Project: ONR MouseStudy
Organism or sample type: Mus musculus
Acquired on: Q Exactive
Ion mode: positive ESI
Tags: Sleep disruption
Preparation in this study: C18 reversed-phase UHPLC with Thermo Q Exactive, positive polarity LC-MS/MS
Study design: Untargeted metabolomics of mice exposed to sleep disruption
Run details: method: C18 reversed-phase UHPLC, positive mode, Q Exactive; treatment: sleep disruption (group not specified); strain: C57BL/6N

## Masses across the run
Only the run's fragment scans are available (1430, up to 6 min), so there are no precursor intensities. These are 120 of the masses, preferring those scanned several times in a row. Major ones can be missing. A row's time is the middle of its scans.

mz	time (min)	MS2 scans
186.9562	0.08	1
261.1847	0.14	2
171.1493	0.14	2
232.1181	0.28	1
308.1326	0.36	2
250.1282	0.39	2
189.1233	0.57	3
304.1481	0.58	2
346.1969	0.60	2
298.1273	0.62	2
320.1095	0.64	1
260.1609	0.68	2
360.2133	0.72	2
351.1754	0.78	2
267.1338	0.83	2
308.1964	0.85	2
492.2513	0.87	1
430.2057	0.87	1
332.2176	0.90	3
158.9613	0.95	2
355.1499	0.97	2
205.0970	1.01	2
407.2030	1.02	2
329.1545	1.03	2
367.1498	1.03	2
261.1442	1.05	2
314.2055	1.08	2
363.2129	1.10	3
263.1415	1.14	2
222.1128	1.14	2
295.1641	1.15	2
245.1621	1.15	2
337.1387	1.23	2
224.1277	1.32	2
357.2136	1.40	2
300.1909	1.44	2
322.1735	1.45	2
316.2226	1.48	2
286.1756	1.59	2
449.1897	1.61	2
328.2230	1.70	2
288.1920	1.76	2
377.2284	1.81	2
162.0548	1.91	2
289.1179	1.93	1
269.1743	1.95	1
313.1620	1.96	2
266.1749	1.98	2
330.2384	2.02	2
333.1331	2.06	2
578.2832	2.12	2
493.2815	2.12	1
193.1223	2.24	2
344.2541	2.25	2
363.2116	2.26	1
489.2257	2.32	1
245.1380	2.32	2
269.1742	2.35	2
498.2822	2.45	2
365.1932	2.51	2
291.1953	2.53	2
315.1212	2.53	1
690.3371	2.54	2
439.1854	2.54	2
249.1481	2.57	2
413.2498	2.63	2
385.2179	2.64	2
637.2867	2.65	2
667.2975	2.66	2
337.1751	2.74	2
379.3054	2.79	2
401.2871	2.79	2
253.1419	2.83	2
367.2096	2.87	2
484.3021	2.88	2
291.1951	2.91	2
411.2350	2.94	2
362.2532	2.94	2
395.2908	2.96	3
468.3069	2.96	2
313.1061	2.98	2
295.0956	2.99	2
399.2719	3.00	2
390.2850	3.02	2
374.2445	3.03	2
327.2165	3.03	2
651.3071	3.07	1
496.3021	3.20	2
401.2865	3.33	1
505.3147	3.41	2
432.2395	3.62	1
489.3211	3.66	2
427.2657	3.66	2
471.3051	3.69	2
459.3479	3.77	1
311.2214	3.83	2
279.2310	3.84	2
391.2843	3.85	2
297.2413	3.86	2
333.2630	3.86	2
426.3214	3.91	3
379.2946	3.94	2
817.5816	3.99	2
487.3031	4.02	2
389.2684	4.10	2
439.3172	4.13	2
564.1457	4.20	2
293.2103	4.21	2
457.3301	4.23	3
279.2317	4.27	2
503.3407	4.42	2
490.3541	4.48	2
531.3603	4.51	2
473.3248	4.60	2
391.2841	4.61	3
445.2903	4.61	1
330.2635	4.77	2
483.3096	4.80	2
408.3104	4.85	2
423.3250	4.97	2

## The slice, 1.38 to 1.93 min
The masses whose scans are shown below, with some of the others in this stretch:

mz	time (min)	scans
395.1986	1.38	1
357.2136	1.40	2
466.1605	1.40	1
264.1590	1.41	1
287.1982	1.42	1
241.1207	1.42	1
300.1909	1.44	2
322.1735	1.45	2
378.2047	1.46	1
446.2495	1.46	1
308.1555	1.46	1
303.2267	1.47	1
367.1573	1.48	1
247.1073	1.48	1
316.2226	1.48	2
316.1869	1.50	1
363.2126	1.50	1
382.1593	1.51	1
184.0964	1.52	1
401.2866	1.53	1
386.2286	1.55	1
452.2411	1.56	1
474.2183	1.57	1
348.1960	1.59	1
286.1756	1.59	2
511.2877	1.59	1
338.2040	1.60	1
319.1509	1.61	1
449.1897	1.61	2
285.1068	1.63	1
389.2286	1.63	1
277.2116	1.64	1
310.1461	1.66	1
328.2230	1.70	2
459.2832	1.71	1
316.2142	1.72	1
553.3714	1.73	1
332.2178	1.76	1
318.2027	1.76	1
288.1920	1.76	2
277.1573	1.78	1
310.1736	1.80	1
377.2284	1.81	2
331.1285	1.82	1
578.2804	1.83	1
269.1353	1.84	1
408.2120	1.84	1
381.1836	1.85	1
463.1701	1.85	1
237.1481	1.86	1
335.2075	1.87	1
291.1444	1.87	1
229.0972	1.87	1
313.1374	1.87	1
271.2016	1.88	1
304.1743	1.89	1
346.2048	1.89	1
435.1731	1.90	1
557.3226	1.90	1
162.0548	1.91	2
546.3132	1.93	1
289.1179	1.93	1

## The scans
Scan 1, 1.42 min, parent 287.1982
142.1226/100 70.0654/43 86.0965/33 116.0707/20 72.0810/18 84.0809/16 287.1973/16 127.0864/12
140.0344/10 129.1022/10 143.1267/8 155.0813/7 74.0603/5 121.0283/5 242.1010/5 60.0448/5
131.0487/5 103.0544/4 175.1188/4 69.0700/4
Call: C14H27N2O4+; most likely C14H26N2O4 as [M+H]+. No structure assigned. Confidence 0.74.
Peak formulas, by exact mass: 287.1973: C14H27N2O4+ (precursor) | 155.0813: C7H11N2O2+ | 142.1226: C8H16NO+ | 140.0344: C6H6NO3+ | 131.0487: C9H7O+ | 129.1022: C6H13N2O+ | 127.0864: C6H11N2O+ | 121.0283: C7H5O2+ | 116.0707: C5H10NO2+ | 103.0544: C8H7+ | 86.0965: C5H12N+ | 84.0809: C5H10N+ | 74.0603: C3H8NO+ | 72.0810: C4H10N+ | 70.0654: C4H8N+ | 69.0700: C5H9+ | 60.0448: C2H6NO+

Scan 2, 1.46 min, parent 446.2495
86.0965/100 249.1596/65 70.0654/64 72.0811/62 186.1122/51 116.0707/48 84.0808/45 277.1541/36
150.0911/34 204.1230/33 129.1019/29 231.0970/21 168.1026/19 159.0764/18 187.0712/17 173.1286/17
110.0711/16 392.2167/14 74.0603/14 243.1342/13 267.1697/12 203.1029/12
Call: Neutral losses: 3 H2O to 392.2167. Small ions: 168.1026 C9H14NO2+, 159.0764 C6H11N2O3+, 116.0707 C5H10NO2+, 110.0711 C5H8N3+, 86.0965 C5H12N+, 84.0808 C5H10N+, 74.0603 C3H8NO+, 72.0811 C4H10N+, 70.0654 C4H8N+. Possible markers: 110.0711 (histidine immonium), 86.0965 (leucine or isoleucine immonium), 84.0808 (lysine or pipecolate immonium). Ranked ion formulas (unconfirmed): C20H36N3O8+, score 0.23. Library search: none.

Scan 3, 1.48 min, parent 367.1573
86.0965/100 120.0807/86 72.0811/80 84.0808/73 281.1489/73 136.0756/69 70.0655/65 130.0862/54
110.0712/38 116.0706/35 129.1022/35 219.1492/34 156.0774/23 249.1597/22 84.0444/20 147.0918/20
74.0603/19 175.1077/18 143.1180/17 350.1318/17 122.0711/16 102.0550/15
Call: Neutral losses: NH3 to 350.1318. Small ions: 147.0918 C9H11N2+, 143.1180 C7H15N2O+, 122.0711 C6H8N3+, 120.0807 C8H10N+, 116.0706 C5H10NO2+, 110.0712 C5H8N3+, 102.0550 C4H8NO2+, 86.0965 C5H12N+, 84.0808 C5H10N+, 84.0444 C4H6NO+, 74.0603 C3H8NO+, 72.0811 C4H10N+, 70.0655 C4H8N+. Possible markers: 120.0807 (phenylalanine immonium), 110.0712 (histidine immonium), 86.0965 (leucine or isoleucine immonium). No confident formula. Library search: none.

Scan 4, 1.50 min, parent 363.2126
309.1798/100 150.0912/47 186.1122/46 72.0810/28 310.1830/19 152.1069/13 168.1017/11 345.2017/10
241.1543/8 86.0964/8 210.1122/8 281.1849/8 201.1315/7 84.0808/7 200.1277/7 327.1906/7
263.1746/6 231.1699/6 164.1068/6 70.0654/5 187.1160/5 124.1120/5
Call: C16H31N2O7+; most likely C16H30N2O7 as [M+H]+. No structure assigned. Confidence 0.74.
Peak formulas, by exact mass: 345.2017: C16H29N2O6+ loss of H2O | 327.1906: C16H27N2O5+ loss of 2 H2O | 309.1798: C16H25N2O4+ loss of 3 H2O | 281.1849: C15H25N2O3+ | 263.1746: C15H23N2O2+ | 241.1543: C12H21N2O3+ | 231.1699: C11H23N2O3+ | 200.1277: C10H18NO3+ | 186.1122: C9H16NO3+ | 168.1017: C9H14NO2+ | 164.1068: C10H14NO+ | 152.1069: C9H14NO+ | 150.0912: C9H12NO+ | 124.1120: C8H14N+ | 86.0964: C5H12N+ | 84.0808: C5H10N+ | 72.0810: C4H10N+ | 70.0654: C4H8N+

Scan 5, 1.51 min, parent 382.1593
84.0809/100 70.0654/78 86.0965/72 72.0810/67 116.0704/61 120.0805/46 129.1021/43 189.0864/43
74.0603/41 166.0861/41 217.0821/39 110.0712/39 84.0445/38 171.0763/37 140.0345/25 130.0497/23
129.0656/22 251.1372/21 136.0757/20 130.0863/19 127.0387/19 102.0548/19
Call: C17H24N3O7+; most likely C17H23N3O7 as [M+H]+. No structure assigned. Confidence 0.96.
Peak formulas, by exact mass: 217.0821: C8H13N2O5+ | 189.0864: C7H13N2O4+ | 171.0763: C7H11N2O3+ | 166.0861: C9H12NO2+ | 140.0345: C6H6NO3+ | 136.0757: C8H10NO+ | 130.0863: C6H12NO2+ | 130.0497: C5H8NO3+ | 129.1021: C6H13N2O+ | 129.0656: C5H9N2O2+ | 127.0387: C6H7O3+ | 120.0805: C8H10N+ | 116.0704: C5H10NO2+ | 110.0712: C5H8N3+ | 102.0548: C4H8NO2+ | 86.0965: C5H12N+ | 84.0809: C5H10N+ | 84.0445: C4H6NO+ | 74.0603: C3H8NO+ | 72.0810: C4H10N+ | 70.0654: C4H8N+

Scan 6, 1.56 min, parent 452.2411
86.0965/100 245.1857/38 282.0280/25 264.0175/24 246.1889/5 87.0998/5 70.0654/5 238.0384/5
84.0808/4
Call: Small ions: 86.0965 C5H12N+, 70.0654 C4H8N+. Possible markers: 86.0965 (leucine or isoleucine immonium). No confident formula. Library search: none.

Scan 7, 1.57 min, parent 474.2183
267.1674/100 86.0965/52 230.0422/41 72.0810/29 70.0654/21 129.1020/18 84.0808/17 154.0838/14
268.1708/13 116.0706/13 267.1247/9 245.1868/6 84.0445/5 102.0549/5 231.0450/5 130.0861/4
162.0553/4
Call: Best ion formula, uncertain: C18H36NO13+. This scan alone may not settle the call. Confidence 0.86.
Peak formulas, by exact mass: 230.0422: C9H10O7+• | 162.0553: C9H8NO2+

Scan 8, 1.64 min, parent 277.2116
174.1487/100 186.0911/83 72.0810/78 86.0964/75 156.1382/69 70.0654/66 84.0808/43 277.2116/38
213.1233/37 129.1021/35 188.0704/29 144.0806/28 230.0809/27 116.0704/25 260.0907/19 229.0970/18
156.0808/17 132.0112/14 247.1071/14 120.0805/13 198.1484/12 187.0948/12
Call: Best ion formula, uncertain: C13H29N2O4+. Confidence 0.55.
Peak formulas, by exact mass: 277.2116: C13H29N2O4+ (precursor) | 198.1484: C11H20NO2+ | 174.1487: C9H20NO2+ | 156.1382: C9H18NO+ | 144.0806: C10H10N+ | 129.1021: C6H13N2O+ | 120.0805: C8H10N+ | 116.0704: C5H10NO2+ | 86.0964: C5H12N+ | 84.0808: C5H10N+ | 72.0810: C4H10N+ | 70.0654: C4H8N+

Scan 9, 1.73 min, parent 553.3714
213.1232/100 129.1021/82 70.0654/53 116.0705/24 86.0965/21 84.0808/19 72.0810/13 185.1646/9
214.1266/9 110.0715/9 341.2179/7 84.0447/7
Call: Small ions: 116.0705 C5H10NO2+, 86.0965 C5H12N+, 84.0808 C5H10N+, 84.0447 C4H6NO+, 72.0810 C4H10N+, 70.0654 C4H8N+. Possible markers: 86.0965 (leucine or isoleucine immonium), 84.0808 (lysine or pipecolate immonium), 70.0654 (proline immonium). No confident formula. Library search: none.

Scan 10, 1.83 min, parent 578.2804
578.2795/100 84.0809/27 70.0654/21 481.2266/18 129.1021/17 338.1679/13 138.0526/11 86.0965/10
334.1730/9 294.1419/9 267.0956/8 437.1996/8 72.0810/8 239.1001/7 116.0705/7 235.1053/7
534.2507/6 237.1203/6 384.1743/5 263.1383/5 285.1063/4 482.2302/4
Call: Best ion formula, uncertain: C25H41N5NaO9+. Confidence 0.76.
Peak formulas, by exact mass: 578.2795: C25H41N5NaO9+ (precursor) | 534.2507: C23H37N5NaO8+ loss of C2H4O | 437.1996: C18H30N4NaO7+ | 285.1063: C10H18N2NaO6+ | 267.0956: C10H16N2NaO5+ | 263.1383: C14H19N2O3+ | 239.1001: C9H16N2NaO4+ | 235.1053: C10H16N2NaO3+ | 138.0526: C5H9NNaO2+ | 129.1021: C6H13N2O+ | 116.0705: C5H10NO2+ | 86.0965: C5H12N+ | 84.0809: C5H10N+ | 72.0810: C4H10N+ | 70.0654: C4H8N+

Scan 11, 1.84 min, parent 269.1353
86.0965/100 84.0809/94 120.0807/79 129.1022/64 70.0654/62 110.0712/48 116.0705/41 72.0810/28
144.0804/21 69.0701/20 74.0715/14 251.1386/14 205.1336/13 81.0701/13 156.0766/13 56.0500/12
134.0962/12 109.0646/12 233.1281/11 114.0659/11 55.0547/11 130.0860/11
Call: Small ions: 156.0766 C6H10N3O2+, 144.0804 C10H10N+, 134.0962 C9H12N+, 120.0807 C8H10N+, 116.0705 C5H10NO2+, 114.0659 C4H8N3O+, 110.0712 C5H8N3+, 81.0701 C6H9+, 74.0715 C2H8N3+, 72.0810 C4H10N+, 70.0654 C4H8N+, 69.0701 C5H9+, 56.0500 C3H6N+, 55.0547 C4H7+. Possible markers: 120.0807 (phenylalanine immonium), 110.0712 (histidine immonium), 70.0654 (proline immonium). Ranked ion formulas (unconfirmed): C10H17N6O3+, score 0.22. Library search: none.

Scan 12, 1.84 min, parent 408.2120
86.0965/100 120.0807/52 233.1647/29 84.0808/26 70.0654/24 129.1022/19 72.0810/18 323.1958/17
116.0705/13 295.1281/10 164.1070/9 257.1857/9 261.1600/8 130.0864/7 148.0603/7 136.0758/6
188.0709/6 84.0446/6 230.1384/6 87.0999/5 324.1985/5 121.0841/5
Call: C20H30N3O6+; most likely C20H29N3O6 as [M+H]+. No structure assigned. Confidence 0.98. Class: Polypeptides.
Peak formulas, by exact mass: 323.1958: C17H27N2O4+ loss of C3H3NO2 | 295.1281: C14H19N2O5+ | 261.1600: C15H21N2O2+ | 257.1857: C13H25N2O3+ | 233.1647: C14H21N2O+ | 230.1384: C11H20NO4+ | 188.0709: C11H10NO2+ | 164.1070: C10H14NO+ | 148.0603: C5H10NO4+ | 136.0758: C8H10NO+ | 130.0864: C6H12NO2+ | 129.1022: C6H13N2O+ | 120.0807: C8H10N+ | 116.0705: C5H10NO2+ | 86.0965: C5H12N+ | 84.0808: C5H10N+ | 84.0446: C4H6NO+ | 72.0810: C4H10N+ | 70.0654: C4H8N+
Possible structures for C20H29N3O6 [M+H]+ (probability): 17% Ile-Phe-Glu, CCC(C)C(N)C(=O)NC(Cc1ccccc1)C(=O)NC(CCC(=O)O)C(=O)O | 12% Leu-Phe-Glu, CC(C)CC(N)C(=O)NC(Cc1ccccc1)C(=O)NC(CCC(=O)O)C(=O)O | 71% something else

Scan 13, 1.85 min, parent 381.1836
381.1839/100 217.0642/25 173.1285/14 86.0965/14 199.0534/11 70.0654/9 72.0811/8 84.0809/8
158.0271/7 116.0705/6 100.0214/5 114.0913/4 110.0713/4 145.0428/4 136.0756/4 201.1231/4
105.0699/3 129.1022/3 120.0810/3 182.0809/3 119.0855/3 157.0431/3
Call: Small ions: 120.0810 C8H10N+, 119.0855 C9H11+, 116.0705 C5H10NO2+, 105.0699 C8H9+, 86.0965 C5H12N+, 84.0809 C5H10N+, 72.0811 C4H10N+, 70.0654 C4H8N+. Possible markers: 86.0965 (leucine or isoleucine immonium), 84.0809 (lysine or pipecolate immonium), 70.0654 (proline immonium). Ranked ion formulas (unconfirmed): C19H29N2O4S+, score 0.41. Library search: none.

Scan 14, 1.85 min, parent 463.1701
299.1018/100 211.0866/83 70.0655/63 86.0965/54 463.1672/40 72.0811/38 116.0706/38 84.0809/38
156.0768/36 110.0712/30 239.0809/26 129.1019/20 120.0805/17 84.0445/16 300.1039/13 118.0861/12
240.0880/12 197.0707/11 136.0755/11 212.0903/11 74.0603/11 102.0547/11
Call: Likely metal adduct ion. Confidence 0.65.

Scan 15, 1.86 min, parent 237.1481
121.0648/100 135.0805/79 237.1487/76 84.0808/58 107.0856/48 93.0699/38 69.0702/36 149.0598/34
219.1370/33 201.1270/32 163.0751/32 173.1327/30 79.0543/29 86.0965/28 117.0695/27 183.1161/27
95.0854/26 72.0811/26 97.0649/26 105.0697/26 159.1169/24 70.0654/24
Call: Neutral losses: H2O to 219.1370, 2 H2O to 201.1270, 3 H2O to 183.1161, CH2O2 + H2O to 173.1327. Small ions: 173.1327 C13H17+, 159.1169 C12H15+, 117.0695 C9H9+, 107.0856 C8H11+, 105.0697 C8H9+, 97.0649 C6H9O+, 95.0854 C7H11+, 93.0699 C7H9+, 86.0965 C5H12N+, 84.0808 C5H10N+, 79.0543 C6H7+, 72.0811 C4H10N+, 70.0654 C4H8N+, 69.0702 C5H9+. Possible markers: 86.0965 (leucine or isoleucine immonium), 84.0808 (lysine or pipecolate immonium), 70.0654 (proline immonium). No confident formula. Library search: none.

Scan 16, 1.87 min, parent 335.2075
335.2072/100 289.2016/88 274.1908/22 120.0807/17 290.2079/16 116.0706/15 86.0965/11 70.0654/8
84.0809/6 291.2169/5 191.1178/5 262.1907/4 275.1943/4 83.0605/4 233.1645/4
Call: Best ion formula, uncertain: C17H27N4O3+. This scan alone may not settle the call. Confidence 0.82.
Peak formulas, by exact mass: 335.2072: C17H27N4O3+ (precursor) | 291.2169: C16H27N4O+ loss of CO2 | 289.2016: C16H25N4O+ loss of CH2O2 | 274.1908: C16H24N3O+ loss of CH3NO2 | 262.1907: C15H24N3O+ loss of C2H3NO2 | 233.1645: C14H21N2O+ | 191.1178: C11H15N2O+ | 120.0807: C8H10N+ | 116.0706: C5H10NO2+ | 86.0965: C5H12N+ | 84.0809: C5H10N+ | 83.0605: C4H7N2+ | 70.0654: C4H8N+

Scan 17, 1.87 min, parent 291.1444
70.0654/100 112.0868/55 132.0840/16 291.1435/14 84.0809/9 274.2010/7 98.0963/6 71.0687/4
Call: Best ion formula, uncertain: C14H19N4O3+. This spectrum alone may not be enough to confirm it. Confidence 0.54.
Peak formulas, by exact mass: 291.1435: C14H19N4O3+ (precursor) | 112.0868: C5H10N3+ | 98.0963: C6H12N+ | 84.0809: C5H10N+ | 70.0654: C4H8N+

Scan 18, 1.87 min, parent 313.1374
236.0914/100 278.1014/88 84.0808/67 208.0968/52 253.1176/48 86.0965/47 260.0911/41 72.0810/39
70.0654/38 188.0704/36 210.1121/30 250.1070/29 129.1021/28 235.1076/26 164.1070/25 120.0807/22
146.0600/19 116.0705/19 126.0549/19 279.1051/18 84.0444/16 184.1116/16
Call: Best ion formula, uncertain: C14H21N2O6+. Confidence 0.76.
Peak formulas, by exact mass: 278.1014: C14H16NO5+ loss of H2O + NH3 | 260.0911: C14H14NO4+ loss of 2 H2O + NH3 | 253.1176: C12H17N2O4+ loss of C2H4O2 | 250.1070: C13H16NO4+ loss of CH5NO2 | 236.0914: C12H14NO4+ loss of C2H7NO2 | 235.1076: C12H15N2O3+ loss of C2H6O3 | 210.1121: C11H16NO3+ | 208.0968: C11H14NO3+ | 188.0704: C11H10NO2+ | 184.1116: C13H14N+ | 164.1070: C10H14NO+ | 146.0600: C9H8NO+ | 129.1021: C6H13N2O+ | 126.0549: C6H8NO2+ | 120.0807: C8H10N+ | 116.0705: C5H10NO2+ | 86.0965: C5H12N+ | 84.0808: C5H10N+ | 84.0444: C4H6NO+ | 72.0810: C4H10N+ | 70.0654: C4H8N+

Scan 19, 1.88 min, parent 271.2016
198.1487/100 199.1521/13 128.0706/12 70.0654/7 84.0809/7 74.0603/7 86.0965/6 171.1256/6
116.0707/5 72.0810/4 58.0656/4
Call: Ranked ion formulas (unconfirmed): C14H27N2O3+, score 0.53. The first would be C14H26N2O3 as [M+H]+. Assuming C14H27N2O3+: fragment formulas: 198.1487 C11H20NO2+, 128.0706 C6H10NO2+, 116.0707 C5H10NO2+, 86.0965 C5H12N+, 84.0809 C5H10N+, 74.0603 C3H8NO+, 72.0810 C4H10N+, 70.0654 C4H8N+, 58.0656 C3H8N+. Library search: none.

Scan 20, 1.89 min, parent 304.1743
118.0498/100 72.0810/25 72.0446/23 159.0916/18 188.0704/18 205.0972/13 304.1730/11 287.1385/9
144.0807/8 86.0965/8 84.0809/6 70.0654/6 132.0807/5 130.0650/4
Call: Ranked ion formulas (unconfirmed): C14H26NO6+, score 0.83. The first would be C14H25NO6 as [M+H]+. Assuming C14H26NO6+: fragments: 188.0704 C11H10NO2+, 144.0807 C10H10N+, 132.0807 C9H10N+, 130.0650 C9H8N+, 118.0498 C4H8NO3+, 86.0965 C5H12N+, 84.0809 C5H10N+, 72.0810 C4H10N+, 72.0446 C3H6NO+, 70.0654 C4H8N+. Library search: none.

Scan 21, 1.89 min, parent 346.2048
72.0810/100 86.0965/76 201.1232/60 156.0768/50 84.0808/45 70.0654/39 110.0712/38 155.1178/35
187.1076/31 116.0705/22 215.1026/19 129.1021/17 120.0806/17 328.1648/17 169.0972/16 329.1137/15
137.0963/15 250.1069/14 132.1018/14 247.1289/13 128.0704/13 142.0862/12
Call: Small ions: 137.0963 C9H13O+, 120.0806 C8H10N+, 116.0705 C5H10NO2+, 110.0712 C5H8N3+, 86.0965 C5H12N+, 84.0808 C5H10N+, 72.0810 C4H10N+, 70.0654 C4H8N+. Possible markers: 120.0806 (phenylalanine immonium), 110.0712 (histidine immonium), 86.0965 (leucine or isoleucine immonium). No confident formula. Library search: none.

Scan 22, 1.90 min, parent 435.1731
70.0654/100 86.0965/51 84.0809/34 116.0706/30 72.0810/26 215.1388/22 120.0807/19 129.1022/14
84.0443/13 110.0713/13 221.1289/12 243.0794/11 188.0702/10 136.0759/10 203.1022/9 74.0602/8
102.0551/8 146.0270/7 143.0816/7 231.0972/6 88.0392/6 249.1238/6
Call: Small ions: 143.0816 C6H11N2O2+, 136.0759 C8H10NO+, 120.0807 C8H10N+, 116.0706 C5H10NO2+, 102.0551 C4H8NO2+, 88.0392 C3H6NO2+, 86.0965 C5H12N+, 84.0809 C5H10N+, 84.0443 C4H6NO+, 74.0602 C3H8NO+, 72.0810 C4H10N+, 70.0654 C4H8N+. Possible markers: 120.0807 (phenylalanine immonium), 86.0965 (leucine or isoleucine immonium), 84.0809 (lysine or pipecolate immonium). Ranked ion formulas (unconfirmed): C16H27N4O10+, score 0.13. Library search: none.

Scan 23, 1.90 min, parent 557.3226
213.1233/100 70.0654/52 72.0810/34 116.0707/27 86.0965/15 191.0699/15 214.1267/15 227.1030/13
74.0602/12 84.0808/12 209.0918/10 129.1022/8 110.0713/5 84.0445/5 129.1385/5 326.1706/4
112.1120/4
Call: Small ions: 116.0707 C5H10NO2+, 86.0965 C5H12N+, 84.0808 C5H10N+, 74.0602 C3H8NO+, 72.0810 C4H10N+, 70.0654 C4H8N+. Possible markers: 86.0965 (leucine or isoleucine immonium), 70.0654 (proline immonium). Ranked ion formulas (unconfirmed): C31H45N2O7+, score 0.27. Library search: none.

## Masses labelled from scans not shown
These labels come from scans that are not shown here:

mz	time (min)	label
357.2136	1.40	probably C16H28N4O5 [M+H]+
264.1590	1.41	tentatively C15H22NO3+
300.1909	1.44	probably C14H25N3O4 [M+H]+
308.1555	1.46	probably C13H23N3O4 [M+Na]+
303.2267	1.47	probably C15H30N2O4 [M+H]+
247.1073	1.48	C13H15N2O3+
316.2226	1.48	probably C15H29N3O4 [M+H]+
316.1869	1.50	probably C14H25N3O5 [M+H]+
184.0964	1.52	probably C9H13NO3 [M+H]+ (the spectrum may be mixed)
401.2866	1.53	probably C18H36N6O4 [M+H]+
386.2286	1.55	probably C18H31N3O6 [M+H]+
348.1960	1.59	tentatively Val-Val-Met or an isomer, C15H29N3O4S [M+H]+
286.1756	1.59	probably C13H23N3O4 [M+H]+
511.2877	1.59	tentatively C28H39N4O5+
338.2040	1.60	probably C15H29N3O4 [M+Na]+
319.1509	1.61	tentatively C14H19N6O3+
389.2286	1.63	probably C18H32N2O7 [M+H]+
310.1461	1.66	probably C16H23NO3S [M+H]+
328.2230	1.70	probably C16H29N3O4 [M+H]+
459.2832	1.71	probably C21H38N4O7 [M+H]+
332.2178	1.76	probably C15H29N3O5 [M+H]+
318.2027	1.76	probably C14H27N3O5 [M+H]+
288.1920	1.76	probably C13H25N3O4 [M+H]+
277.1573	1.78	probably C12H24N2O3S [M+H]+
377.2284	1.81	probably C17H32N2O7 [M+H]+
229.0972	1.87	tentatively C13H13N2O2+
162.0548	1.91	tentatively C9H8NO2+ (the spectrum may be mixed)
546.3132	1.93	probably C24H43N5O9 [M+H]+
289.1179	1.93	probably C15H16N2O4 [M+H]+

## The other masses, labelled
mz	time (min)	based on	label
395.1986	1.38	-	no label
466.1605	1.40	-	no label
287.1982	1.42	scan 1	probably C14H26N2O4 [M+H]+
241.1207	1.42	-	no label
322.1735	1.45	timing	probably [M+Na]+ of the molecule that gives 300.1909 (C14H25N3O4)
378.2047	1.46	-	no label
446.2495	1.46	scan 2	no label
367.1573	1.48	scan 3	no label
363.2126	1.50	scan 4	probably C16H30N2O7 [M+H]+
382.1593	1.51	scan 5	probably C17H23N3O7 [M+H]+
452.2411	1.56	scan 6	no label
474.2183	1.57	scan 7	tentatively C18H36NO13+
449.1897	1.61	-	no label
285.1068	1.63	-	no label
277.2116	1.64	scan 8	tentatively C13H29N2O4+
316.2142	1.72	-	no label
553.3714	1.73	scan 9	no label
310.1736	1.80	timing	probably [M+Na]+ of the molecule that gives 288.1920 (C13H25N3O4)
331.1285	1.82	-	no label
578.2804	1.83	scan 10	tentatively C25H41N5NaO9+
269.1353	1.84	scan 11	no label
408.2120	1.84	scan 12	probably C20H29N3O6 [M+H]+
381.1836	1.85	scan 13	no label
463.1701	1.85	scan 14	probably a metal adduct ion
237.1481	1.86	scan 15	no label
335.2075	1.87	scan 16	tentatively C17H27N4O3+
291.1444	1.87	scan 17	tentatively C14H19N4O3+
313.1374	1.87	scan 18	tentatively C14H21N2O6+
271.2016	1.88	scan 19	no label
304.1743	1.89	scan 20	no label
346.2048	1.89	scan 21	no label
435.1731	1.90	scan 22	no label
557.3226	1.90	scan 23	no label

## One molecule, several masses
- At 1.44 min, 2 masses probably come from one molecule, C14H25N3O4: 300.1909 [M+H]+ and 322.1735 [M+Na]+.
- At 1.76 min, 2 masses probably come from one molecule, C13H25N3O4: 288.1920 [M+H]+ and 310.1736 [M+Na]+.